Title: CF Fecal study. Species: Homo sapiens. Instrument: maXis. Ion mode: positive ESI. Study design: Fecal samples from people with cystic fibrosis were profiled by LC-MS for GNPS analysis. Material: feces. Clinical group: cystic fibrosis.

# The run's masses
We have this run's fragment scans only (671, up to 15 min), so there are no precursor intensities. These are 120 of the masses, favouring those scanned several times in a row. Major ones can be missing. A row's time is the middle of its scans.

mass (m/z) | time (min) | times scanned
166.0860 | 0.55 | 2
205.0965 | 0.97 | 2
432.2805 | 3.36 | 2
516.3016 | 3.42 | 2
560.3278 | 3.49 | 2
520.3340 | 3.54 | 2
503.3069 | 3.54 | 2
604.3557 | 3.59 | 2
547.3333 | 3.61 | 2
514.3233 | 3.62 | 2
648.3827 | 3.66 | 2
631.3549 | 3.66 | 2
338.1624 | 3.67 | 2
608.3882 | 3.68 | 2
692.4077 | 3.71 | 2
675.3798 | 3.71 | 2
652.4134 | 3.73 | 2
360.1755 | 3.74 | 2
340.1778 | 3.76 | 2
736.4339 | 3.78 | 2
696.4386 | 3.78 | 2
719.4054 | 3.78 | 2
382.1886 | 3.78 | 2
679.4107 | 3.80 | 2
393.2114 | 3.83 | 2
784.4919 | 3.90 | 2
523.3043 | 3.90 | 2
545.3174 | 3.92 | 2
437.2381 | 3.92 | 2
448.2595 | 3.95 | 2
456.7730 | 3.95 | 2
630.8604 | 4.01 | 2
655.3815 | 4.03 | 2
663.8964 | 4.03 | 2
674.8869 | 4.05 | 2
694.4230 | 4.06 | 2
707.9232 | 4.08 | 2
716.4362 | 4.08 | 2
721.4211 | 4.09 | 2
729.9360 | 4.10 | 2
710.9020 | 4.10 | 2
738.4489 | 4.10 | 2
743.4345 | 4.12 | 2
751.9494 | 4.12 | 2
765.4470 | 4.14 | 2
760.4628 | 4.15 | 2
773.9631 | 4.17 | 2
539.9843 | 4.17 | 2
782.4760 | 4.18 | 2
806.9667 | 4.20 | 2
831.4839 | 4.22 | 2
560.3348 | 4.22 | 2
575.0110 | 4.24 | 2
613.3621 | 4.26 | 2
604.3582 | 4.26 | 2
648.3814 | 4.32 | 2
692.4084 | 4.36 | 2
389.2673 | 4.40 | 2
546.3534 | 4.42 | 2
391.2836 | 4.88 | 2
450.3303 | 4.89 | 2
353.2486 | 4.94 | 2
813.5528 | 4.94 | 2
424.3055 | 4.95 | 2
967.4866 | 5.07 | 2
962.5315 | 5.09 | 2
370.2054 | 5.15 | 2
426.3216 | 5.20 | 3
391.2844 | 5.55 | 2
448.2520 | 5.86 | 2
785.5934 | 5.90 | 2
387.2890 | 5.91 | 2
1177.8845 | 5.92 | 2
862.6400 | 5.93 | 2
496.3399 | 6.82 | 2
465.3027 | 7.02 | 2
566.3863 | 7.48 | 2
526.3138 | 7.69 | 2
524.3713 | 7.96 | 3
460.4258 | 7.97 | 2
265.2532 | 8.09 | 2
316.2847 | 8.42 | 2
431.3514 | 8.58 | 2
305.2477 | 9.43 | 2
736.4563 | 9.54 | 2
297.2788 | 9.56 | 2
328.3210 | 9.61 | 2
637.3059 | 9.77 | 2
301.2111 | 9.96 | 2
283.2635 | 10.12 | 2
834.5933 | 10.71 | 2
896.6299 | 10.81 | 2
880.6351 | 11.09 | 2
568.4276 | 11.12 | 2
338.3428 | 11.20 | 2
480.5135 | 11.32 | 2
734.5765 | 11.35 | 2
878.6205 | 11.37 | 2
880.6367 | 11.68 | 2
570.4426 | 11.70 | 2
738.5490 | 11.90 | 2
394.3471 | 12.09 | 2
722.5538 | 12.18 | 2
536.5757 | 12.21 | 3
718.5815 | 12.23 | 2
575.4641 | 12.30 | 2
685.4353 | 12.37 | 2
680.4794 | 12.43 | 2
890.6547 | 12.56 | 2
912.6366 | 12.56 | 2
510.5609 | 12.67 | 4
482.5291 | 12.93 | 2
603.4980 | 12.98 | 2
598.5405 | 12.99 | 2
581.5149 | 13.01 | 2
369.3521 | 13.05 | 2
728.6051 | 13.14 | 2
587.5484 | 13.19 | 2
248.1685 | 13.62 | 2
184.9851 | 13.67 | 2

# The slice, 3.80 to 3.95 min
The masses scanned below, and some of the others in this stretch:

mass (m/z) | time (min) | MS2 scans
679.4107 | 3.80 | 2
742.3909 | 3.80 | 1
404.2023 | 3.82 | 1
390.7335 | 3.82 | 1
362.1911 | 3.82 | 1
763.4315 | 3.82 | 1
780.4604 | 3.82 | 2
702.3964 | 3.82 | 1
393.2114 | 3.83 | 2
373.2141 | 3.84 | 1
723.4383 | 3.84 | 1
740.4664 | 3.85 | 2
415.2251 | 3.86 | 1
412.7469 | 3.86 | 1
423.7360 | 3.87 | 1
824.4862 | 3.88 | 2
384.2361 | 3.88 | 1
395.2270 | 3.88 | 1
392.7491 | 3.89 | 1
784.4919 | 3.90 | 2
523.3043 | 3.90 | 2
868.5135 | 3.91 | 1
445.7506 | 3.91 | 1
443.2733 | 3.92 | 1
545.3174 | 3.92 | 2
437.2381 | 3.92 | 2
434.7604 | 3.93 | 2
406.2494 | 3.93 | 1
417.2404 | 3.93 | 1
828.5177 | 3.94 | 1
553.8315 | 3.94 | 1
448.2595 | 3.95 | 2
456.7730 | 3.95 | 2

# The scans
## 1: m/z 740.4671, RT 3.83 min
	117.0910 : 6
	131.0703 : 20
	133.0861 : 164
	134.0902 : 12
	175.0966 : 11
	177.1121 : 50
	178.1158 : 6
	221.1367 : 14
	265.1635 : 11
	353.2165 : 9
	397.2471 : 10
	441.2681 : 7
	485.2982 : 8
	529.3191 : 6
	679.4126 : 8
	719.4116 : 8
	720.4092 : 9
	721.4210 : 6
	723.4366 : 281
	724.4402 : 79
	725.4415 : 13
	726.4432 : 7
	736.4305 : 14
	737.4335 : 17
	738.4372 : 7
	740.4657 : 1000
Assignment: Tentatively HO-PEG16-OH, OCCOCCOCCOCCOCCOCCOCCOCCOCCOCCOCCOCCOCCOCCOCCOCCO (C32H66O17, [M+NH4]+). Confidence 0.54. Class: Organooxygen compounds.
Candidates for C32H66O17 [M+NH4]+, with the chance of each: 0.54 HO-PEG16-OH, OCCOCCOCCOCCOCCOCCOCCOCCOCCOCCOCCOCCOCCOCCOCCOCCO; 0.46 something else
Peaks: 131.0703: C6H11O3+; 133.0861: C6H13O3+; 177.1121: C8H17O4+; 221.1367: C10H21O5+; 723.4366: C32H67O17+ loss of NH3; 740.4657: C32H70NO17+ (precursor)

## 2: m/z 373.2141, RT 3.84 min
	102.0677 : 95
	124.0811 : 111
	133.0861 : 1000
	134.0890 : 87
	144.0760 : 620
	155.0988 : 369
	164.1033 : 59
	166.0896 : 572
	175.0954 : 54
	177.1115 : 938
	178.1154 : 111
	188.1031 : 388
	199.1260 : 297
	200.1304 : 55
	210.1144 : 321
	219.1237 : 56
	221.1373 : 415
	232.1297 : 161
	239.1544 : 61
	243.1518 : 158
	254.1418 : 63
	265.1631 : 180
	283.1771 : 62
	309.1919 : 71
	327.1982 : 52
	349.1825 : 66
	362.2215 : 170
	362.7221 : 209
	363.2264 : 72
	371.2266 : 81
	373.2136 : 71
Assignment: Likely magnesium adduct ion: MgC11H33N4O8+. Confidence 0.58.

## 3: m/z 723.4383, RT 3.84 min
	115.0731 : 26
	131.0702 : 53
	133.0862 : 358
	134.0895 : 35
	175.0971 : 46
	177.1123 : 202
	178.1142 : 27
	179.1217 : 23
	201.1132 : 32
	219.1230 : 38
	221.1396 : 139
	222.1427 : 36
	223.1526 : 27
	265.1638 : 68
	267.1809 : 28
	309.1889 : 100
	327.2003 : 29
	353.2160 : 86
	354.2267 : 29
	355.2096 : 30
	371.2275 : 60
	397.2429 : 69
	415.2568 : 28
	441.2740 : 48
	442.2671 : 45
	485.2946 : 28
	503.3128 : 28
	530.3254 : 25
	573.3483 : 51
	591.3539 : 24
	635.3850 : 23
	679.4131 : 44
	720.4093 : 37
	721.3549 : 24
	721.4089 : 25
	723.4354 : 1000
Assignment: Elutes with scan 1, and the two masses fit one molecule, C32H66O17, as [M+NH4]+ there and [M+H]+ here. Tentatively HO-PEG16-OH, OCCOCCOCCOCCOCCOCCOCCOCCOCCOCCOCCOCCOCCOCCOCCOCCO (C32H66O17, [M+H]+). Confidence 0.66. Class: Organooxygen compounds.
Candidates for C32H66O17 [M+H]+, with the chance of each: 0.66 HO-PEG16-OH, OCCOCCOCCOCCOCCOCCOCCOCCOCCOCCOCCOCCOCCOCCOCCOCCO; 0.34 something else
Peaks: 131.0702: C6H11O3+; 133.0862: C6H13O3+; 177.1123: C8H17O4+; 219.1230: C10H19O5+; 223.1526: C10H23O5+; 265.1638: C12H25O6+; 267.1809: C12H27O6+; 309.1889: C14H29O7+; 327.2003: C14H31O8+; 353.2160: C16H33O8+; 355.2096: C19H31O6+; 371.2275: C16H35O9+; 397.2429: C18H37O9+; 485.2946: C22H45O11+; 573.3483: C26H53O13+; 591.3539: C26H55O14+; 635.3850: C28H59O15+ loss of C4H8O2; 679.4131: C30H63O16+ loss of C2H4O; 723.4354: C32H67O17+ (precursor)

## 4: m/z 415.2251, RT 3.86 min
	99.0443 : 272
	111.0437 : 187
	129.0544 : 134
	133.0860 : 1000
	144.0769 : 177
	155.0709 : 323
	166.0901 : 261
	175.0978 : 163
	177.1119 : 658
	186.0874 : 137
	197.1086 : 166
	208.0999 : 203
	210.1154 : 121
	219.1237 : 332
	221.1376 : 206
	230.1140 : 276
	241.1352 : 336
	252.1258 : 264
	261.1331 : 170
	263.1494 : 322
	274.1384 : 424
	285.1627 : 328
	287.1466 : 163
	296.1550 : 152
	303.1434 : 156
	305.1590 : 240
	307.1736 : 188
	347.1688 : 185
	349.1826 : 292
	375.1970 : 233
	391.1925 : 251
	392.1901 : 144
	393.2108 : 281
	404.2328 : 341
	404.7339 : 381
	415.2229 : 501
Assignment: Fragments with one fitting formula: 133.0860 C6H13O3+, 129.0544 C6H9O3+, 99.0443 C5H7O2+. No confident formula. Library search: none.

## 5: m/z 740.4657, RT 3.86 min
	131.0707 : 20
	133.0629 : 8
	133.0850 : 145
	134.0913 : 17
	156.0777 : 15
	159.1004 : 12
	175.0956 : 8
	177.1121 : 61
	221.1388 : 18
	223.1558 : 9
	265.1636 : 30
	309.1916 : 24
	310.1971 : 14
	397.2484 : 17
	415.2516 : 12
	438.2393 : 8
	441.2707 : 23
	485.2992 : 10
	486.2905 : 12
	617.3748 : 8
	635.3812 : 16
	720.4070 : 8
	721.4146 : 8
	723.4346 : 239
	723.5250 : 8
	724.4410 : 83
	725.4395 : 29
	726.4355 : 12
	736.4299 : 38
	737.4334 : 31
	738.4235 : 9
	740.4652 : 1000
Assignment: Tentatively HO-PEG16-OH, OCCOCCOCCOCCOCCOCCOCCOCCOCCOCCOCCOCCOCCOCCOCCOCCO (C32H66O17, [M+NH4]+). Confidence 0.53. Class: Organooxygen compounds.
Candidates for C32H66O17 [M+NH4]+, with the chance of each: 0.53 HO-PEG16-OH, OCCOCCOCCOCCOCCOCCOCCOCCOCCOCCOCCOCCOCCOCCOCCOCCO; 0.47 something else
Peaks: 131.0707: C6H11O3+; 133.0850: C6H13O3+; 159.1004: C8H15O3+; 177.1121: C8H17O4+; 221.1388: C10H21O5+; 265.1636: C12H25O6+; 309.1916: C14H29O7+; 415.2516: C18H39O10+; 635.3812: C28H59O15+; 723.4346: C32H67O17+ loss of NH3; 740.4652: C32H70NO17+ (precursor)

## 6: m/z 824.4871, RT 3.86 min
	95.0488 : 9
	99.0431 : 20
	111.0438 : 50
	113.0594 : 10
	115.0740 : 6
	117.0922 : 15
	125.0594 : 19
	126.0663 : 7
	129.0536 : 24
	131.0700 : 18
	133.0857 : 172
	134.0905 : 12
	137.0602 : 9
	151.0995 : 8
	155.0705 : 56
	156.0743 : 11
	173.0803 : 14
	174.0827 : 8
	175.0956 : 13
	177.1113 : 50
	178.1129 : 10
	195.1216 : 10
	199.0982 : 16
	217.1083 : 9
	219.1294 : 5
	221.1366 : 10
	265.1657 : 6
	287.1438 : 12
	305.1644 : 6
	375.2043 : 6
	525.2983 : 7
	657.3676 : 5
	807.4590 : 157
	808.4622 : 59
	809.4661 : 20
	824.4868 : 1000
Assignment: Ion formula probably C36H74NO19+. Confidence 0.50.
Peaks: 95.0488: C6H7O+; 99.0431: C5H7O2+; 111.0438: C6H7O2+; 113.0594: C6H9O2+; 125.0594: C7H9O2+; 129.0536: C6H9O3+; 131.0700: C6H11O3+; 133.0857: C6H13O3+; 137.0602: C8H9O2+; 155.0705: C8H11O3+; 173.0803: C8H13O4+; 175.0956: C8H15O4+; 177.1113: C8H17O4+; 195.1216: C8H19O5+; 221.1366: C10H21O5+; 287.1438: C21H19O+; 807.4590: C36H71O19+ loss of NH3; 824.4868: C36H74NO19+ (precursor)

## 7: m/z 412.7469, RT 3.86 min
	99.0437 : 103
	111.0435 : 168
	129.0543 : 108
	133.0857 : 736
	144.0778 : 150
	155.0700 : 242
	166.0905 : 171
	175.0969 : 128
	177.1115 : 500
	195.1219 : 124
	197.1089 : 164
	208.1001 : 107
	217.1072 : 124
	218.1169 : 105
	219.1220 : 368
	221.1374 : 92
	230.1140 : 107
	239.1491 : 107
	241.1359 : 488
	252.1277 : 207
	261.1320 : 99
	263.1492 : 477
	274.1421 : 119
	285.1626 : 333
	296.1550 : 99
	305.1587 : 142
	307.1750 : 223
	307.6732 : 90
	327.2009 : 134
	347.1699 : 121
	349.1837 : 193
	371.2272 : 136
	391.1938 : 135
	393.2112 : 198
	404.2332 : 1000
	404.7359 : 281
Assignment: Fragments with one fitting formula: 155.0700 C8H11O3+, 133.0857 C6H13O3+. No confident formula. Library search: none.

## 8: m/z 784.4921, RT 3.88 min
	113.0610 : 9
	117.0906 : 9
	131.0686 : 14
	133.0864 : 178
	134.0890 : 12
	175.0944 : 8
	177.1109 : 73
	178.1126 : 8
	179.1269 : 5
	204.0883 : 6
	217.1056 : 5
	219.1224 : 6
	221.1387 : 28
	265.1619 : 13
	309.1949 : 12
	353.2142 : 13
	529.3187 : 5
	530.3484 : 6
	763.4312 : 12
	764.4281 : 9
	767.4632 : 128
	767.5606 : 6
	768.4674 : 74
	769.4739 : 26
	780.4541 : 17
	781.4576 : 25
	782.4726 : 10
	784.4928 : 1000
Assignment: [M+NH4]+ of C34H70O18, probably HO-PEG17-OH, OCCOCCOCCOCCOCCOCCOCCOCCOCCOCCOCCOCCOCCOCCOCCOCCOCCO. A better scan would help confirm this. Confidence 0.76.
Candidates for C34H70O18 [M+NH4]+, with the chance of each: 0.76 HO-PEG17-OH, OCCOCCOCCOCCOCCOCCOCCOCCOCCOCCOCCOCCOCCOCCOCCOCCOCCO; 0.24 something else
Peaks: 117.0906: C6H13O2+; 133.0864: C6H13O3+ (piece *CCOCCOCCO); 177.1109: C8H17O4+ (piece *CCOCCOCCOCCO); 221.1387: C10H21O5+ (piece *CCOCCOCCOCCOCCO); 353.2142: C16H33O8+ (piece *CCOCCOCCOCCOCCOCCOCCOCCO); 767.4632: C34H71O18+ loss of NH3; 784.4928: C34H74NO18+ (precursor)

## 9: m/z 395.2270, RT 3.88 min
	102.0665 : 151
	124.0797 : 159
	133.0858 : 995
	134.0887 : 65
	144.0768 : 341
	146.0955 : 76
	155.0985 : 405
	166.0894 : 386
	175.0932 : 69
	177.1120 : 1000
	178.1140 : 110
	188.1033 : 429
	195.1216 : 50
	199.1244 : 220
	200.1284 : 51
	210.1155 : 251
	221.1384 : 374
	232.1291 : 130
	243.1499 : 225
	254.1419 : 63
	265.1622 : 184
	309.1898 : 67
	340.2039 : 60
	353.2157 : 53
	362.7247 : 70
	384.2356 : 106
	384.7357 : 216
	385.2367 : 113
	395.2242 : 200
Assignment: Fragments with one fitting formula: 146.0955 C10H12N+, 133.0858 C6H13O3+. No confident formula. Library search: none.

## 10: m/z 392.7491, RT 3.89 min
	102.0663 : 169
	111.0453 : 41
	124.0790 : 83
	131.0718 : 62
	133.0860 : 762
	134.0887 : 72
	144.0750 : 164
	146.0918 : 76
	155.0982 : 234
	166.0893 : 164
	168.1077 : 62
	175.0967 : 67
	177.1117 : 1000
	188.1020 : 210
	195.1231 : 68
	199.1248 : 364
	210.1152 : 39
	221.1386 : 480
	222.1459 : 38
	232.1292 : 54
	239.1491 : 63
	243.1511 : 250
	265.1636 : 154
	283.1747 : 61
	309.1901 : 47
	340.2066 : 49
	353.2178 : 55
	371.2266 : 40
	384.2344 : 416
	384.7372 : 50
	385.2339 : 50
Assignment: Fragments with one fitting formula: 146.0918 C5H12N3O2+, 133.0860 C6H13O3+. No confident formula. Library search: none.

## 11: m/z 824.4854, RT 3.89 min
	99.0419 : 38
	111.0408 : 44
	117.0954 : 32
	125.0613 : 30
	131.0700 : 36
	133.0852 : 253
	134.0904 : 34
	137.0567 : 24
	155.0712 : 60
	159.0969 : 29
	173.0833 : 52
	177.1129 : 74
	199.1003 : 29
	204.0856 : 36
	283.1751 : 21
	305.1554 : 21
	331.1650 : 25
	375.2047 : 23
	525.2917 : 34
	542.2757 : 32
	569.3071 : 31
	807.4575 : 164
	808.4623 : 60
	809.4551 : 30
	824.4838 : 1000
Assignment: Mass differences fit NH3 to 807.4575. Fragments with one fitting formula: 131.0700 C6H11O3+. No confident formula. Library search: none.

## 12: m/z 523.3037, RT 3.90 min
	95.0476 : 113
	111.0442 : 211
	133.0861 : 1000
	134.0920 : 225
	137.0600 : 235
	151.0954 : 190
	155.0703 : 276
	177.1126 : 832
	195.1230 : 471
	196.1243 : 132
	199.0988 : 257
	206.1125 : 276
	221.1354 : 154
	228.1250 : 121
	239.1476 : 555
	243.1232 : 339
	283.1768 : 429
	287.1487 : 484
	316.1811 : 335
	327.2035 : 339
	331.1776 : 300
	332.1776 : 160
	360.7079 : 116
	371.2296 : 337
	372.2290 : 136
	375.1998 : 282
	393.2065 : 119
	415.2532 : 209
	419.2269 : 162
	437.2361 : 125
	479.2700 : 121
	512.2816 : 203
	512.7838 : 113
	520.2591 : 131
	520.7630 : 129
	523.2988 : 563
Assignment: Fragments with one fitting formula: 155.0703 C8H11O3+, 137.0600 C8H9O2+, 133.0861 C6H13O3+, 111.0442 C6H7O2+. No confident formula. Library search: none.

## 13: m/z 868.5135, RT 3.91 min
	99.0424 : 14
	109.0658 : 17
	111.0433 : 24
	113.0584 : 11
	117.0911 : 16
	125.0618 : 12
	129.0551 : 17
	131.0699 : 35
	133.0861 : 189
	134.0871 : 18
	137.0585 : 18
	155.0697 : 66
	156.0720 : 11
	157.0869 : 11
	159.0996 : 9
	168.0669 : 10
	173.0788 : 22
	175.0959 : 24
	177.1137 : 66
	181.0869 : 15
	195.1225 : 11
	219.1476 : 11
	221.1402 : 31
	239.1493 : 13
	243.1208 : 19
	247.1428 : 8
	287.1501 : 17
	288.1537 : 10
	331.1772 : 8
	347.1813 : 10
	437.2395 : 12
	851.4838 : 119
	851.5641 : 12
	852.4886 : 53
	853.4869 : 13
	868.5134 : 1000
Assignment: Mass differences fit NH3 to 851.4838. Fragments with one fitting formula: 133.0861 C6H13O3+, 129.0551 C6H9O3+, 117.0911 C6H13O2+. No confident formula. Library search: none.

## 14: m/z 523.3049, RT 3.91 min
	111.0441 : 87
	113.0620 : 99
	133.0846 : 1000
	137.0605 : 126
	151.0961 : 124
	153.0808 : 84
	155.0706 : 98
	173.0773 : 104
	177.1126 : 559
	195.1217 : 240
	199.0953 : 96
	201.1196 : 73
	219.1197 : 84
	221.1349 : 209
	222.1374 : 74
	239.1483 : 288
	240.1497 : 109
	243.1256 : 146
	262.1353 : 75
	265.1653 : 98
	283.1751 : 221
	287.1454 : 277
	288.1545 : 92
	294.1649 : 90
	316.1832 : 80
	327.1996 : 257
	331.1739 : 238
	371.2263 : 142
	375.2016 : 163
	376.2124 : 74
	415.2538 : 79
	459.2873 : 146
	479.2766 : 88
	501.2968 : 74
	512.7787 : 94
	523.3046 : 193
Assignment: Mass differences fit CH2O2 + H2O to 459.2873. Fragments with one fitting formula: 155.0706 C8H11O3+, 111.0441 C6H7O2+. No confident formula. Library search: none.

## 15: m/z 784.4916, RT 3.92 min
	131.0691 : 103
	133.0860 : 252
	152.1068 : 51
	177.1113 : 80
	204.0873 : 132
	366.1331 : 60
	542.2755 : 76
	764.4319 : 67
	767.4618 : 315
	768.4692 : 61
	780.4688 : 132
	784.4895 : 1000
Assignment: Ion formula C34H74NO18+; adduct and structure open. Confidence 0.95.
Peaks: 131.0691: C6H11O3+; 133.0860: C6H13O3+; 152.1068: C9H14NO+; 177.1113: C8H17O4+; 204.0873: C8H14NO5+; 366.1331: C21H20NO5+; 767.4618: C34H71O18+ loss of NH3; 784.4895: C34H74NO18+ (precursor)

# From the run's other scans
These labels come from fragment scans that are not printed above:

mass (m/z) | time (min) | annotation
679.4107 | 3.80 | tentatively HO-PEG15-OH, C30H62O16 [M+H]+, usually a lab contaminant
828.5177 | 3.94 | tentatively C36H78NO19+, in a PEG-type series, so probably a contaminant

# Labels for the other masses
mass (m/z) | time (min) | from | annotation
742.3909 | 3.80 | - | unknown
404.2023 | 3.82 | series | probably a PEG-type polymer or detergent, one of a series with steps of C2H4O
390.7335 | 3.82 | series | probably a PEG-type polymer or detergent, one of a series with steps of C2H4O
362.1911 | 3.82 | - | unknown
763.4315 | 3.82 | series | probably a PEG-type polymer or detergent, one of a series with steps of C2H4O
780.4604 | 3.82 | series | probably a PEG-type polymer or detergent, one of a series with steps of C2H4O
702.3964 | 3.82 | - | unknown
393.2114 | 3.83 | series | probably a PEG-type polymer or detergent, one of a series with steps of C2H4O
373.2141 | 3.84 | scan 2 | probably a magnesium adduct ion
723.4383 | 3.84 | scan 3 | tentatively HO-PEG16-OH, C32H66O17 [M+H]+, usually a lab contaminant
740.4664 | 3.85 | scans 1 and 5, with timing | probably [M+NH4]+ of the molecule that gives 723.4383 (tentatively HO-PEG16-OH), usually a lab contaminant
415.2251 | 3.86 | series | probably a PEG-type polymer or detergent, one of a series with steps of C2H4O
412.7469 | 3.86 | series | probably a PEG-type polymer or detergent, one of a series with steps of C2H4O
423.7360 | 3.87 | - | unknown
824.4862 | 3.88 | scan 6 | tentatively C36H74NO19+, in a PEG-type series, so probably a contaminant
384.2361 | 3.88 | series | probably a PEG-type polymer or detergent, one of a series with steps of C2H4O
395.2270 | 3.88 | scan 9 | unknown
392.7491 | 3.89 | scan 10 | unknown
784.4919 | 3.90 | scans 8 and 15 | likely HO-PEG17-OH, C34H70O18 [M+NH4]+, usually a lab contaminant
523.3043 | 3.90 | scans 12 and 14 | unknown
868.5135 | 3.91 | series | probably a PEG-type polymer or detergent, one of a series with steps of C2H4O
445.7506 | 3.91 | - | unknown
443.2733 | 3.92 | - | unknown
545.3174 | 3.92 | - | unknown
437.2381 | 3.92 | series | probably a PEG-type polymer or detergent, one of a series with steps of C2H4O
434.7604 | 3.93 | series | probably a PEG-type polymer or detergent, one of a series with steps of C2H4O
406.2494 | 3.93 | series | probably a PEG-type polymer or detergent, one of a series with steps of C2H4O
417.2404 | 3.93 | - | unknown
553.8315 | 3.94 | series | probably a PEG-type polymer or detergent, one of a series with steps of C2H4O
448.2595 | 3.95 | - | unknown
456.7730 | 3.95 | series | probably a PEG-type polymer or detergent, one of a series with steps of C2H4O

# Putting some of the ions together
- At 3.84 min, 2 masses probably come from one molecule, tentatively HO-PEG16-OH (C32H66O17), usually a lab contaminant: 723.4383 [M+H]+ and 740.4664 [M+NH4]+.